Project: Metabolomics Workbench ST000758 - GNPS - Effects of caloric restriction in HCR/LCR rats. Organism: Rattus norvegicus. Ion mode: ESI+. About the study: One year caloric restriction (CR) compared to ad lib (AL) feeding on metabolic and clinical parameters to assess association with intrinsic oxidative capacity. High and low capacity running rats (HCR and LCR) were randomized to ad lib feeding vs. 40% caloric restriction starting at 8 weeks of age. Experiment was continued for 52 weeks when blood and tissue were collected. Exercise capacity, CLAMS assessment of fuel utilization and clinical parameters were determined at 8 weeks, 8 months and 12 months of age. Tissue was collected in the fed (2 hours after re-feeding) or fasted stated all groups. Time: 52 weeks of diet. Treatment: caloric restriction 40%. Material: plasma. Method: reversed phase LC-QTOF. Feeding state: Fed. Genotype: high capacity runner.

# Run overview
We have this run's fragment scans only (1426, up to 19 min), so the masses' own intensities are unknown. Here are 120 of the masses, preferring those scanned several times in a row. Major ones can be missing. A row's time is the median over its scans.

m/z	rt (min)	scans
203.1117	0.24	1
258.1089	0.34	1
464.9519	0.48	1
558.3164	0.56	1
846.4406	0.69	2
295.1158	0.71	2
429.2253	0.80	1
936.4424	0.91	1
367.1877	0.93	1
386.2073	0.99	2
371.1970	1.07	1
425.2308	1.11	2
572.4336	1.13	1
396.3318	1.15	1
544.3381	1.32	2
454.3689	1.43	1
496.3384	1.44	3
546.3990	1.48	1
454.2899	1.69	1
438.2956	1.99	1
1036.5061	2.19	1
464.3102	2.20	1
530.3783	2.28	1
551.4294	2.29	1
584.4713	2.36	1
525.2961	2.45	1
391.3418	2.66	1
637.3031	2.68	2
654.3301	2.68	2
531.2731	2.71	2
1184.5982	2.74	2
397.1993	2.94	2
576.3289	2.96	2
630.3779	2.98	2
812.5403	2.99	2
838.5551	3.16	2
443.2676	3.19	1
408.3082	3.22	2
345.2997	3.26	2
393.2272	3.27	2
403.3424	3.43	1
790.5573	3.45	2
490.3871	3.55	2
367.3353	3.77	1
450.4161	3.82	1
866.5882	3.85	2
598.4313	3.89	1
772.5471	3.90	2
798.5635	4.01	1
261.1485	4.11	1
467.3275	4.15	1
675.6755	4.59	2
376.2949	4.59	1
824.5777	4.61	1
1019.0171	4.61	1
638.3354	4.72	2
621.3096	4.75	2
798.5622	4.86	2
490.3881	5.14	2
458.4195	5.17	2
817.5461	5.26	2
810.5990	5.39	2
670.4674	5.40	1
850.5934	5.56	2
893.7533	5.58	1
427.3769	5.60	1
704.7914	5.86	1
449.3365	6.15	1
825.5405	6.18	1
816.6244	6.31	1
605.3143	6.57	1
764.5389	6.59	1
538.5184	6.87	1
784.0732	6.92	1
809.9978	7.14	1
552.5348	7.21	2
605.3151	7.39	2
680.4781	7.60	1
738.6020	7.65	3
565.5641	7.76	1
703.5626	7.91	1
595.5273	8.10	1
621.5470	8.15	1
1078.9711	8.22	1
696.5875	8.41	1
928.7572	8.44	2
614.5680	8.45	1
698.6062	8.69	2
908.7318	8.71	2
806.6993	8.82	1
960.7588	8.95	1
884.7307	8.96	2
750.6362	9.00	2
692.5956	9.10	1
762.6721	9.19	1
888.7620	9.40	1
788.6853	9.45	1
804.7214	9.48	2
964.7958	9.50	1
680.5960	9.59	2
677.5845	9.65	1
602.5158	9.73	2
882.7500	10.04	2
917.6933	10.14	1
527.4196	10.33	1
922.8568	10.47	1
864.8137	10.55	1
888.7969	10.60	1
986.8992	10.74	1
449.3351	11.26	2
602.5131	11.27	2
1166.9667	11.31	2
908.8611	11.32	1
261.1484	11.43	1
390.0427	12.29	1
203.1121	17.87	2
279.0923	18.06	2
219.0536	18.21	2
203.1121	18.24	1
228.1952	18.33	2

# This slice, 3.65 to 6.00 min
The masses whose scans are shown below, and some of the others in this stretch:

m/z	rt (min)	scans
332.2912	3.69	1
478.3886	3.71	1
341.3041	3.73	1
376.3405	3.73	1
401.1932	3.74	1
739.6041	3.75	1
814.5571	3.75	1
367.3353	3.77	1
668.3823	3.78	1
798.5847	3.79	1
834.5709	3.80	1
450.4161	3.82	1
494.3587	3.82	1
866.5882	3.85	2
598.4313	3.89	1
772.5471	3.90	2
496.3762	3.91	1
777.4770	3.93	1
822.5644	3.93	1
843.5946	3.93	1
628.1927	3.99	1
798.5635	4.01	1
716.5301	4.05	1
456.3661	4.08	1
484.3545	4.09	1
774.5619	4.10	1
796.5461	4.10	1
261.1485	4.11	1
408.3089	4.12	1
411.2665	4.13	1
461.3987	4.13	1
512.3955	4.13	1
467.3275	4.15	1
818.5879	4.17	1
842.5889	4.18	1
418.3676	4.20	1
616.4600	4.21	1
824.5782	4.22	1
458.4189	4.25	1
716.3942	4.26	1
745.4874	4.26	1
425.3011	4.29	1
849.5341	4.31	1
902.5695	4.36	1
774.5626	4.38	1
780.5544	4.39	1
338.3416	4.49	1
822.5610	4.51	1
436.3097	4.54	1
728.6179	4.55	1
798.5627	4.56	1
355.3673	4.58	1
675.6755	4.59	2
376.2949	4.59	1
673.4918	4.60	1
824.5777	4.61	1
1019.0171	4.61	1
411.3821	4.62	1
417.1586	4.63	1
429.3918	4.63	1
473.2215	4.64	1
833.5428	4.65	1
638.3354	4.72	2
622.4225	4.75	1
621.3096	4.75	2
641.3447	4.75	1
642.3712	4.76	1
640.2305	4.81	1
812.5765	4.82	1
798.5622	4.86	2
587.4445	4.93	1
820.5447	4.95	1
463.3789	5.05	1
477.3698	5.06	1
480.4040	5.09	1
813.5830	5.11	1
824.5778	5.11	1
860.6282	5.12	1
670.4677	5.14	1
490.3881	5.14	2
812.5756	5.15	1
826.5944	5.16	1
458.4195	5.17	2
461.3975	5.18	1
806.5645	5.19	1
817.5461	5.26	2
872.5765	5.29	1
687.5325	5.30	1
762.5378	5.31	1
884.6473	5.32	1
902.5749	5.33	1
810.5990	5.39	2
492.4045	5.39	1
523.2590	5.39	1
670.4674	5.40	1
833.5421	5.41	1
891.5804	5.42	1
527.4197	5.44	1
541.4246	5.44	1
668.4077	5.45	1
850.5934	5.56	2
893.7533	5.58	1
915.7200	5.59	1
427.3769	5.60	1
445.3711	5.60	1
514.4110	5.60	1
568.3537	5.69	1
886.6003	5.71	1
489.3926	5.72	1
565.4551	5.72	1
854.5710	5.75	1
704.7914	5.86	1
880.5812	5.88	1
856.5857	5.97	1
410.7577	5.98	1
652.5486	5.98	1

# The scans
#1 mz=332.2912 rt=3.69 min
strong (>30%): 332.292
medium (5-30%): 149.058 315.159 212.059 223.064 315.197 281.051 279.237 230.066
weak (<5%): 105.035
Composition C20H39NNaO+; not identified further. This ion alone may not settle the call.

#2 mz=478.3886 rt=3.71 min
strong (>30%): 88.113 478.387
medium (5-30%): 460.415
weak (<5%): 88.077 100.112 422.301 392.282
Tentative composition C29H52NO4+.
Peak formulas, by exact mass: 88.113 C5H14N+; 478.387 C29H52NO4+ (precursor)

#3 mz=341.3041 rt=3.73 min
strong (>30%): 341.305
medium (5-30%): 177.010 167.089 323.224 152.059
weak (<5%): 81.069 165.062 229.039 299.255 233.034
Tentative composition C21H41O3+. A better scan would help confirm this.

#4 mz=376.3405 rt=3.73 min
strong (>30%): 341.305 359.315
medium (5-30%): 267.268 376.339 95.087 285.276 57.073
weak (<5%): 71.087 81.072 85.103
A weak lead: MG 18:0, C21H42O4, [M+NH4]+. This ion alone may not settle the call.
Peak formulas, by exact mass: 267.268 C18H35O+; 341.305 C21H41O3+ (H2O + NH3 lost); 359.315 C21H43O4+ (NH3 lost); 376.339 C21H46NO4+ (precursor)

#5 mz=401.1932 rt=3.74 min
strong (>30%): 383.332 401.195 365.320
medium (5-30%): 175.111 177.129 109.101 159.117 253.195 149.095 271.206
Tentative composition C21H30NaO6+. A better scan would help confirm this.

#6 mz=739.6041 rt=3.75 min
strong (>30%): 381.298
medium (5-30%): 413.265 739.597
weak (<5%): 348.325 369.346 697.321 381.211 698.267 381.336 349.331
Appears at about the same time as scan 4, and the two masses fit one molecule, C21H42O4, as [M+NH4]+ there and [2M+Na]+ here. The ion is then C42H84NaO8+.

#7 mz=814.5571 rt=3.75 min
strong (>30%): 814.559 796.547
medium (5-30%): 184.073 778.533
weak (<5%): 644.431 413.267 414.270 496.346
Tentative composition C44H81NO10P+. Likely class: Glycerophospholipids.
Peak formulas, by exact mass: 184.073 C5H15NO4P+; 644.431 C34H63NO8P+; 796.547 C44H79NO9P+ (H2O lost); 814.559 C44H81NO10P+ (precursor)

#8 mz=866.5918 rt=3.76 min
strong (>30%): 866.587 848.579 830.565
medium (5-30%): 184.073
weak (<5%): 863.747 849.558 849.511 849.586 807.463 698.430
A weak lead: PC 40:6;O2, C48H84NO10P, [M+H]+.
Peak formulas, by exact mass: 184.073 C5H15NO4P+; 830.565 C48H81NO8P+ (2 H2O lost); 848.579 C48H83NO9P+ (H2O lost); 866.587 C48H85NO10P+ (precursor)

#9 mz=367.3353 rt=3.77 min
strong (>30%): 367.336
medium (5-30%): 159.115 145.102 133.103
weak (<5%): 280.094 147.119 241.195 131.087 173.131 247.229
Tentative composition C27H43+.

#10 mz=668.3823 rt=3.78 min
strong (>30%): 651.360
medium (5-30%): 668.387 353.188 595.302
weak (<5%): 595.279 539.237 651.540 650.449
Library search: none. Candidate ion formulas, none certain: C31H58NO14+ 0.62. The first would be C31H54O14 as [M+NH4]+. Under C31H58NO14+: assigned ions: 651.360 C31H55O14+, 595.302 C27H47O14+, 353.188 C26H25O+. Precursor loses NH3 to 651.360.

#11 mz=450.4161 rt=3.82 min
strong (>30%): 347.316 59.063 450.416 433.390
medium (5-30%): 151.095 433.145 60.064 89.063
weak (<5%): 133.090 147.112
Tentative composition C25H56NO5+.
Peak formulas, by exact mass: 347.316 C20H43O4+; 433.390 C25H53O5+ (NH3 lost); 450.416 C25H56NO5+ (precursor)

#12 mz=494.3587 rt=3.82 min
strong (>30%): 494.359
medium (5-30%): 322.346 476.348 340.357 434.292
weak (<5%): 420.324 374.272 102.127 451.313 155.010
Likely the lipid LPE O-20:1 (C25H52NO6P, [M+H]+).
Peak formulas, by exact mass: 322.346 C22H44N+; 340.357 C22H46NO+; 420.324 C22H47NO4P+ (C3H6O2 lost); 476.348 C25H51NO5P+ (H2O lost); 494.359 C25H53NO6P+ (precursor)

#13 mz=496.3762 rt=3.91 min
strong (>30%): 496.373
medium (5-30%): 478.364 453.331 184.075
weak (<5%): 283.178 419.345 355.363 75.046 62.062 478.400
Composition C25H55NO6P+; not identified further. Likely class: Glycerophospholipids.
Peak formulas, by exact mass: 453.331 C23H50O6P+ (C2H5N lost); 478.364 C25H53NO5P+ (H2O lost); 496.373 C25H55NO6P+ (precursor)

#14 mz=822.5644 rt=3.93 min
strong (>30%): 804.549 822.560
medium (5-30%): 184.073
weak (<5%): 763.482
Likely the lipid PC 38:6;O (C46H80NO9P, [M+H]+).
Peak formulas, by exact mass: 184.073 C5H15NO4P+; 804.549 C46H79NO8P+ (H2O lost); 822.560 C46H81NO9P+ (precursor)

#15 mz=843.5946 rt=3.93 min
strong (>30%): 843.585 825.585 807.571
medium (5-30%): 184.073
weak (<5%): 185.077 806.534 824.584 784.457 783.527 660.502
Tentative composition C46H79N6O8+.
Chance of each structure for C46H78N6O8 [M+H]+: CCCCCCCCCCCCCCCC(=O)NC(C(=O)NC(C(=O)CC(Cc1ccccc1)C(=O)NC(CCCN=C(N)N)C(=O)CC(CO)C(C)=O)C(C)C)C(C)O: 0.46; other: 0.54
Peak formulas, by exact mass: 807.571 C46H75N6O6+ (2 H2O lost); 825.585 C46H77N6O7+ (H2O lost)

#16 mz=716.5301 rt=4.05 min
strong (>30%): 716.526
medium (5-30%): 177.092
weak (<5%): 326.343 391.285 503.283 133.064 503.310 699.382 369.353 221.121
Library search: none. Candidate ion formulas, none certain: C39H74NO10+ 0.19.

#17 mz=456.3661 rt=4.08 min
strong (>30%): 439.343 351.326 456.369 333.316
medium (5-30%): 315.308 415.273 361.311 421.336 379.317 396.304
C26H50NO5+; most likely C26H46O5 as [M+NH4]+. No structure assigned.
Chance of each structure for C26H46O5 [M+NH4]+: CCCCCCCCCCCCCCCCCC=C1CC(CO)(COC(C)=O)OC1=O: 0.46; other: 0.54
Peak formulas, by exact mass: 333.316 C23H41O+; 351.326 C23H43O2+; 361.311 C24H41O2+; 439.343 C26H47O5+ (NH3 lost); 456.369 C26H50NO5+ (precursor)

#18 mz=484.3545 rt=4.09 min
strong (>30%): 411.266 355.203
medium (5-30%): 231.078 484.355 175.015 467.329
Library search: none. Candidate ion formulas, none certain: C26H50N3O3S+ 0.31; C29H46N3O3+ 0.11.

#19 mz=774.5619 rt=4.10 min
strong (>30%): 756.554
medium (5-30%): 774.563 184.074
A weak lead: PC 34:2;O, C42H80NO9P, [M+H]+. A better scan would help confirm this.
Peak formulas, by exact mass: 184.074 C5H15NO4P+; 756.554 C42H79NO8P+ (H2O lost); 774.563 C42H81NO9P+ (precursor)

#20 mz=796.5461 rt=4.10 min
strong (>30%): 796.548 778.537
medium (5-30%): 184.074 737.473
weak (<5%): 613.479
Appears at about the same time as scan 19, and together they fit one molecule, C42H80NO9P, as [M+H]+ there and [M+Na]+ here. Without that clue: Tentative composition C44H79NO9P+.
Peak formulas, by exact mass: 184.074 C5H15NO4P+; 737.473 C41H70O9P+ (C3H9N lost); 778.537 C44H77NO8P+ (H2O lost); 796.548 C44H79NO9P+ (precursor)

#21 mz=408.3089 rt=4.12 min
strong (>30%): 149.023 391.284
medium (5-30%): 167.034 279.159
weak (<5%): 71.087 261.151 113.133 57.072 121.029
C24H42NO4+; most likely C24H38O4 as [M+NH4]+. No structure assigned. Likely class: Benzene and substituted derivatives.
Peak formulas, by exact mass: 149.023 C8H5O3+; 167.034 C8H7O4+; 279.159 C16H23O4+; 391.284 C24H39O4+ (NH3 lost)

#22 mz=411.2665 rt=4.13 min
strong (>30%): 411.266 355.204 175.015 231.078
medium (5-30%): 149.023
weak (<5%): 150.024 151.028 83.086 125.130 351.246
Tentative composition C23H40O4P+.
Chance of each structure for C23H39O4P [M+H]+: CCCCOP(=O)(OCCCC)Oc1ccc(C2CCC(CCC)CC2)cc1 (in silico): 0.15; other: 0.85
Peak formulas, by exact mass: 83.086 C6H11+; 175.015 C6H8O4P+; 231.078 C10H16O4P+; 355.204 C19H32O4P+ (C4H8 lost); 411.266 C23H40O4P+ (precursor)

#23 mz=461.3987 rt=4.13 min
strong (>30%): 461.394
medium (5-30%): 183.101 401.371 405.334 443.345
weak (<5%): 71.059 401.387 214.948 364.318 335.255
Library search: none. No formula scored well. Low-mass fragments fit 71.059 C3H7N2+.

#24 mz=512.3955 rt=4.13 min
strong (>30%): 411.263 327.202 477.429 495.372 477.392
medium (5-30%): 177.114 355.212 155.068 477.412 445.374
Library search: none. No formula scored well. Precursor loses NH3 to 495.372.

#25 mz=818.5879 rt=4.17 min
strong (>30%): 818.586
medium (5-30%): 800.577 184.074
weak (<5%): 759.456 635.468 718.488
C44H85NO10P+; most likely C44H84NO10P as [M+H]+. No structure assigned. Likely class: Glycerophospholipids. A better scan would help confirm this.
Peak formulas, by exact mass: 184.074 C5H15NO4P+; 635.468 C34H68O8P+; 800.577 C44H83NO9P+ (H2O lost); 818.586 C44H85NO10P+ (precursor)

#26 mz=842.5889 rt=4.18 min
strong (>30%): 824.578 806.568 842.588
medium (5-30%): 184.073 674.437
Likely the lipid PC 38:4;O2 (C46H84NO10P, [M+H]+). This ion alone may not settle the call.
Peak formulas, by exact mass: 184.073 C5H15NO4P+; 674.437 C35H65NO9P+; 806.568 C46H81NO8P+ (2 H2O lost); 824.578 C46H83NO9P+ (H2O lost); 842.588 C46H85NO10P+ (precursor)

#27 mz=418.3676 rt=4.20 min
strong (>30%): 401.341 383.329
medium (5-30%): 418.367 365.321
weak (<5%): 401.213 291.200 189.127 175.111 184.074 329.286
Composition C27H48NO2+; not identified further. Likely class: Steroids and steroid derivatives.
Peak formulas, by exact mass: 365.321 C27H41+ (2 H2O + NH3 lost); 383.329 C27H43O+ (H2O + NH3 lost); 401.341 C27H45O2+ (NH3 lost); 418.367 C27H48NO2+ (precursor)

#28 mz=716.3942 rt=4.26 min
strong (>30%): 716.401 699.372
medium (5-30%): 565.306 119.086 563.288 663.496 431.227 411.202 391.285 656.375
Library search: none. No formula scored well. Precursor loses NH3 to 699.372. Low-mass fragments fit 119.086 C9H11+.

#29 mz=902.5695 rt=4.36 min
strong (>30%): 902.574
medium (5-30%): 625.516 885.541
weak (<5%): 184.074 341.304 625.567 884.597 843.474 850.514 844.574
Tentative composition C47H85NO13P+. This ion alone may not settle the call.
Peak formulas, by exact mass: 184.074 C5H15NO4P+; 341.304 C21H41O3+; 902.574 C47H85NO13P+ (precursor)

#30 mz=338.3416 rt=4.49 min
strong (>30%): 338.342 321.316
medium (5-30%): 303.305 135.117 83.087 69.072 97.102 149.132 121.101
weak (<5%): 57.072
[M+H]+ of FA 22:1 amide, C22H43NO; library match, given at the level the spectrum supports. The chain is known only by its carbons and double bonds. (fatty acid amide).
Peak formulas, by exact mass: 83.087 C6H11+; 97.102 C7H13+; 121.101 C9H13+; 135.117 C10H15+; 149.132 C11H17+; 303.305 C22H39+ (H2O + NH3 lost); 321.316 C22H41O+ (NH3 lost); 338.342 C22H44NO+ (precursor)

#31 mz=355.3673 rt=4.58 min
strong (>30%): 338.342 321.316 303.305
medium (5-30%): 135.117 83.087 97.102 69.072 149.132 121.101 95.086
Tentative composition C22H47N2O+.
Peak formulas, by exact mass: 83.087 C6H11+; 95.086 C7H11+; 97.102 C7H13+; 121.101 C9H13+; 135.117 C10H15+; 149.132 C11H17+; 338.342 C22H44NO+ (NH3 lost)

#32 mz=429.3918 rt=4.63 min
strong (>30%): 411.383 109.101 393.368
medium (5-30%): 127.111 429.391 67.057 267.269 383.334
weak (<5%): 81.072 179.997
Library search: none. No formula scored well. Precursor loses H2O to 411.383. Low-mass fragments fit 109.101 C8H13+.

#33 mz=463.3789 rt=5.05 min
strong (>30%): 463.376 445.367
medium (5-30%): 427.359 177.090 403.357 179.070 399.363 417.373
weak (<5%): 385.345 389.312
Composition C29H51O4+; not identified further.
Peak formulas, by exact mass: 177.090 C11H13O2+; 179.070 C10H11O3+; 385.345 C27H45O+ (C2H6O3 lost); 399.363 C28H47O+ (CH2O2 + H2O lost); 403.357 C27H47O2+ (C2H4O2 lost); 417.373 C28H49O2+ (CH2O2 lost); 427.359 C29H47O2+ (2 H2O lost); 445.367 C29H49O3+ (H2O lost); 463.376 C29H51O4+ (precursor)

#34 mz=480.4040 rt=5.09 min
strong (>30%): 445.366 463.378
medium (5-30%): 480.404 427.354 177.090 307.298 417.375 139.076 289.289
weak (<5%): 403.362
Composition C27H55NNaO4+; not identified further. Likely class: Fatty Acyls. This ion alone may not settle the call.
Peak formulas, by exact mass: 139.076 C8H11O2+; 463.378 C27H52NaO4+ (NH3 lost); 480.404 C27H55NNaO4+ (precursor)

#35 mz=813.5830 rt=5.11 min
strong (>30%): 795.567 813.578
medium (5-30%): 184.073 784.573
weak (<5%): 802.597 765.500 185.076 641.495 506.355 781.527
Tentative composition C45H83NO9P+. The selected precursor is its M+1 isotope peak.

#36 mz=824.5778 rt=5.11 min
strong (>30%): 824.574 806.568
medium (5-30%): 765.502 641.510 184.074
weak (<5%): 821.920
A weak lead: PC 38:5;O, C46H82NO9P, [M+H]+.
Peak formulas, by exact mass: 184.074 C5H15NO4P+; 765.502 C43H74O9P+ (C3H9N lost); 806.568 C46H81NO8P+ (H2O lost); 824.574 C46H83NO9P+ (precursor)

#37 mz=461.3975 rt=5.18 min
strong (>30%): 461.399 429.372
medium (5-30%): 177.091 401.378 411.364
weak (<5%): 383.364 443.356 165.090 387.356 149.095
C30H53O3+; most likely C30H52O3 as [M+H]+. No structure assigned.
Chance of each structure for C30H52O3 [M+H]+: COC12OC(C)(CCCC(C)CCCC(C)CCCC(C)C)CCC1=C(C)C(=O)C(C)=C2C: 0.23; COCc1c(C)c(C)c(O)c2c1OC(C)(CCCC(C)CCCC(C)CCCC(C)C)CC2: 0.11; COCc1c(C)c2c(c(C)c1O)CCC(C)(CCCC(C)CCCC(C)CCCC(C)C)O2: 0.06; COC1Cc2c(C)c(O)c(C)c(C)c2OC1(C)CCCC(C)CCCC(C)CCCC(C)C: 0.06; COC(C)(CCCC(C)CCCC(C)CCCC(C)C)CCC1=C(C)C(=O)C(C)=C(C)C1=O: 0.06; other: 0.48
Peak formulas, by exact mass: 149.095 C10H13O+; 165.090 C10H13O2+; 177.091 C11H13O2+; 401.378 C28H49O+ (C2H4O2 lost); 411.364 C29H47O+; 429.372 C29H49O2+ (CH4O lost); 461.399 C30H53O3+ (precursor)

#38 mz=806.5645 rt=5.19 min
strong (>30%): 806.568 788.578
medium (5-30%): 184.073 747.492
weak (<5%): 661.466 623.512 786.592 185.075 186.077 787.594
Appears at about the same time as scan 36, and together they fit one molecule, C46H82NO9P, as [M+H]+ there and [M+H-H2O]+ here. So this ion is probably C46H81NO8P+.

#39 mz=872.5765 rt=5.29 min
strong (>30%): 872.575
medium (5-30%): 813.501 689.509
Likely the lipid PC 40:6;O (C48H84NO9P, [M+Na]+).
Peak formulas, by exact mass: 813.501 C45H75NaO9P+ (C3H9N lost); 872.575 C48H84NNaO9P+ (precursor)

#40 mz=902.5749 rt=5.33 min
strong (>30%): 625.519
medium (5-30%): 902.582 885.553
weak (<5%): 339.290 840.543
C47H85NO13P+; most likely C47H81O13P as [M+NH4]+. No structure assigned. Likely class: Glycerophospholipids.
Peak formulas, by exact mass: 339.290 C21H39O3+; 885.553 C47H82O13P+ (NH3 lost); 902.582 C47H85NO13P+ (precursor)

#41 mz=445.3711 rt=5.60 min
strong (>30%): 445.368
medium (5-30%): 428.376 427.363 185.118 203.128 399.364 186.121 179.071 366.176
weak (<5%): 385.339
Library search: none. No formula scored well. Precursor loses H2O to 427.363.

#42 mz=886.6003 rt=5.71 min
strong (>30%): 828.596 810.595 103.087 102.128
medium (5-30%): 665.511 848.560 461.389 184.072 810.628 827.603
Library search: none. No formula scored well. Low-mass fragments fit 103.087 C4H11N2O+, 102.128 C6H16N+.

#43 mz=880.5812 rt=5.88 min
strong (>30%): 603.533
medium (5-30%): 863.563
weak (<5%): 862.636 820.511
Likely the lipid PI 36:2 (C45H83O13P, [M+NH4]+). A better scan would help confirm this.
Peak formulas, by exact mass: 603.533 C39H71O4+; 863.563 C45H84O13P+ (NH3 lost)

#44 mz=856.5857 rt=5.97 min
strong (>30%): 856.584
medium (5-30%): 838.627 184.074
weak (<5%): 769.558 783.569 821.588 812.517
phosphatidylcholine; PC 42:9; C50H82NO8P; [M+H]+. Only the total of carbons and double bonds is known.
Peak formulas, by exact mass: 184.074 C5H15NO4P+; 783.569 C48H80O6P+ (C2H3NO2 lost); 856.584 C50H83NO8P+ (precursor)

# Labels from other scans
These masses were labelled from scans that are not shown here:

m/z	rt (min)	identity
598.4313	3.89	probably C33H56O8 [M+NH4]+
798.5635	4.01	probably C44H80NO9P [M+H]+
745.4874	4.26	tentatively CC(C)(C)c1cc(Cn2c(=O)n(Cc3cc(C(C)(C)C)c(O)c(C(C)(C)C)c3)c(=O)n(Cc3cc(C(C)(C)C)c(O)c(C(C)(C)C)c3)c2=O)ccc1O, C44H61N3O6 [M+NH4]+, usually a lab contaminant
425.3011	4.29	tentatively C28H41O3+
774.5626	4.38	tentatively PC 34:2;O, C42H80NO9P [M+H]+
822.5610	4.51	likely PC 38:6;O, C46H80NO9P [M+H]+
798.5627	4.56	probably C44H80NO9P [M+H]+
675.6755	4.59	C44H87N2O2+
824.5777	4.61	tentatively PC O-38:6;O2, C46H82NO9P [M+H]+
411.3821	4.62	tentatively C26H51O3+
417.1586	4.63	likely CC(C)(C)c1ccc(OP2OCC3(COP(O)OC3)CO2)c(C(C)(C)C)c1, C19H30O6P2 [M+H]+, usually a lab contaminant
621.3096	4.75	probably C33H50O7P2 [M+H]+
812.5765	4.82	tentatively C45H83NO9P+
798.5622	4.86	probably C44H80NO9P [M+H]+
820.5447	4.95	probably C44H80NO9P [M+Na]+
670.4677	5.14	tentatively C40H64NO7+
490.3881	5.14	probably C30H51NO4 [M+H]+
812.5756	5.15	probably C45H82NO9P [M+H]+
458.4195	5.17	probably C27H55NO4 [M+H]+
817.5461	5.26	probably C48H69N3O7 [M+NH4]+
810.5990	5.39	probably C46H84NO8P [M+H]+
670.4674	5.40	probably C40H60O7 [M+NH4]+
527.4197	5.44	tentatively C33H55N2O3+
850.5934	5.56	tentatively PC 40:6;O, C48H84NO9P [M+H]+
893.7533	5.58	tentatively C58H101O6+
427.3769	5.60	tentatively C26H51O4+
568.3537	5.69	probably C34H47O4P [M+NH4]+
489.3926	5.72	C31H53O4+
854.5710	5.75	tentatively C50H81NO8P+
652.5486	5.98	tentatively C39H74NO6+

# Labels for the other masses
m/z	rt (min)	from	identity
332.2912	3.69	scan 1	probably C20H39NNaO+
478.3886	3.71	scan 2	tentatively C29H52NO4+
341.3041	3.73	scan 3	tentatively C21H41O3+
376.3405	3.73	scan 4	tentatively MG 18:0, C21H42O4 [M+NH4]+
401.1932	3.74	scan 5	tentatively C21H30NaO6+
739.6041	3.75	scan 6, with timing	probably [2M+Na]+ of the molecule that gives 376.3405 (tentatively MG 18:0)
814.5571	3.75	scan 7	tentatively C44H81NO10P+
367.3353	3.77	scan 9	tentatively C27H43+
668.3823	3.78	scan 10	unknown
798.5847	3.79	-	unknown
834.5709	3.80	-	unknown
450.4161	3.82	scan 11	tentatively C25H56NO5+
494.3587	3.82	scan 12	likely LPE O-20:1, C25H52NO6P [M+H]+
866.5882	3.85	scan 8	tentatively PC 40:6;O2, C48H84NO10P [M+H]+
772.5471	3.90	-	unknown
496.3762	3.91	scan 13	C25H55NO6P+
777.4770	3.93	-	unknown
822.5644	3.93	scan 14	likely PC 38:6;O, C46H80NO9P [M+H]+
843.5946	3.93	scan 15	tentatively C46H79N6O8+
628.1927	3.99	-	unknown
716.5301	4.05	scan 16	unknown
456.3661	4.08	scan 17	probably C26H46O5 [M+NH4]+
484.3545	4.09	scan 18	unknown
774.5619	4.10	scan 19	tentatively PC 34:2;O, C42H80NO9P [M+H]+
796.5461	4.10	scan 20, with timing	tentatively C44H79NO9P+, though it may just be [M+Na]+ of the molecule that gives 774.5619 (tentatively PC 34:2;O)
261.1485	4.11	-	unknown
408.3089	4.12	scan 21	probably C24H38O4 [M+NH4]+
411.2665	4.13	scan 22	tentatively C23H40O4P+
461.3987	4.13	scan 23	unknown
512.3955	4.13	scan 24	unknown
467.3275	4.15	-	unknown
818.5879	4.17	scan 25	probably C44H84NO10P [M+H]+
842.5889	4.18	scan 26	likely PC 38:4;O2, C46H84NO10P [M+H]+
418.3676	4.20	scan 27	C27H48NO2+
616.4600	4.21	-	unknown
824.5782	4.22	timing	probably [M+H-H2O]+ of the molecule that gives 842.5889 (likely PC 38:4;O2)
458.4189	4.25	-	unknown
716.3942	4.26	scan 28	unknown
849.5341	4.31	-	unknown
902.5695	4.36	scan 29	tentatively C47H85NO13P+
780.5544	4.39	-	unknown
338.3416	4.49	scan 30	putatively FA 22:1 amide, C22H43NO [M+H]+, usually a lab contaminant
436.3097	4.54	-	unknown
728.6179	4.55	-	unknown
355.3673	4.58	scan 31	tentatively C22H47N2O+
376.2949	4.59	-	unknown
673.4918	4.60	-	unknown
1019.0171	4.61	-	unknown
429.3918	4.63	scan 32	unknown
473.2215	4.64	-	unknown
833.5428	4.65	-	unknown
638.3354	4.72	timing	probably [M+NH4]+ of the molecule that gives 621.3096 (C33H50O7P2)
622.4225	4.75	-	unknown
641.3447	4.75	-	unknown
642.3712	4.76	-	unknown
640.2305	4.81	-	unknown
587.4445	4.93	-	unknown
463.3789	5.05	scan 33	C29H51O4+
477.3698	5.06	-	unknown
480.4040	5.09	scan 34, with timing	probably [M+Na]+ of the molecule that gives 458.4195 (C27H55NO4)
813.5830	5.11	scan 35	perhaps an isotope peak of C45H83NO9P+
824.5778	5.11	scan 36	tentatively PC 38:5;O, C46H82NO9P [M+H]+
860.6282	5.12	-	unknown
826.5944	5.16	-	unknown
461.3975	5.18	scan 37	probably C30H52O3 [M+H]+
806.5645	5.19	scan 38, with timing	probably [M+H-H2O]+ of the molecule that gives 824.5778 (tentatively PC 38:5;O)
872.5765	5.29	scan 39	likely PC 40:6;O, C48H84NO9P [M+Na]+
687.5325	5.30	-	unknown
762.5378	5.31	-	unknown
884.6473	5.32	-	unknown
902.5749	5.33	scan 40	probably C47H81O13P [M+NH4]+
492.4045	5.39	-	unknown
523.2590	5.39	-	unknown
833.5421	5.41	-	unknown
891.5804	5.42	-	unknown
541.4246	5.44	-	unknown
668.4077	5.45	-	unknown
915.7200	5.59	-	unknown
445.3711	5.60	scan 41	unknown
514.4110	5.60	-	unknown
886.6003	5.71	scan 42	unknown
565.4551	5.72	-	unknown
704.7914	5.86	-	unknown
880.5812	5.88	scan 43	likely PI 36:2, C45H83O13P [M+NH4]+
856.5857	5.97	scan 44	PC 42:9, C50H82NO8P [M+H]+
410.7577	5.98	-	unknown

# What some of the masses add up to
- At 3.73 min, 2 masses probably come from one molecule, tentatively MG 18:0 (C21H42O4): 376.3405 [M+NH4]+ and 739.6041 [2M+Na]+.
- At 4.18 min, 2 masses probably come from one molecule, likely PC 38:4;O2 (C46H84NO10P): 842.5889 [M+H]+ and 824.5782 [M+H-H2O]+.
- At 4.75 min, 2 masses probably come from one molecule, C33H50O7P2: 621.3096 [M+H]+ and 638.3354 [M+NH4]+.
- At 5.11 min, 2 masses probably come from one molecule, tentatively PC 38:5;O (C46H82NO9P): 824.5778 [M+H]+ and 806.5645 [M+H-H2O]+.
- At 5.17 min, 2 masses probably come from one molecule, C27H55NO4: 458.4195 [M+H]+ and 480.4040 [M+Na]+.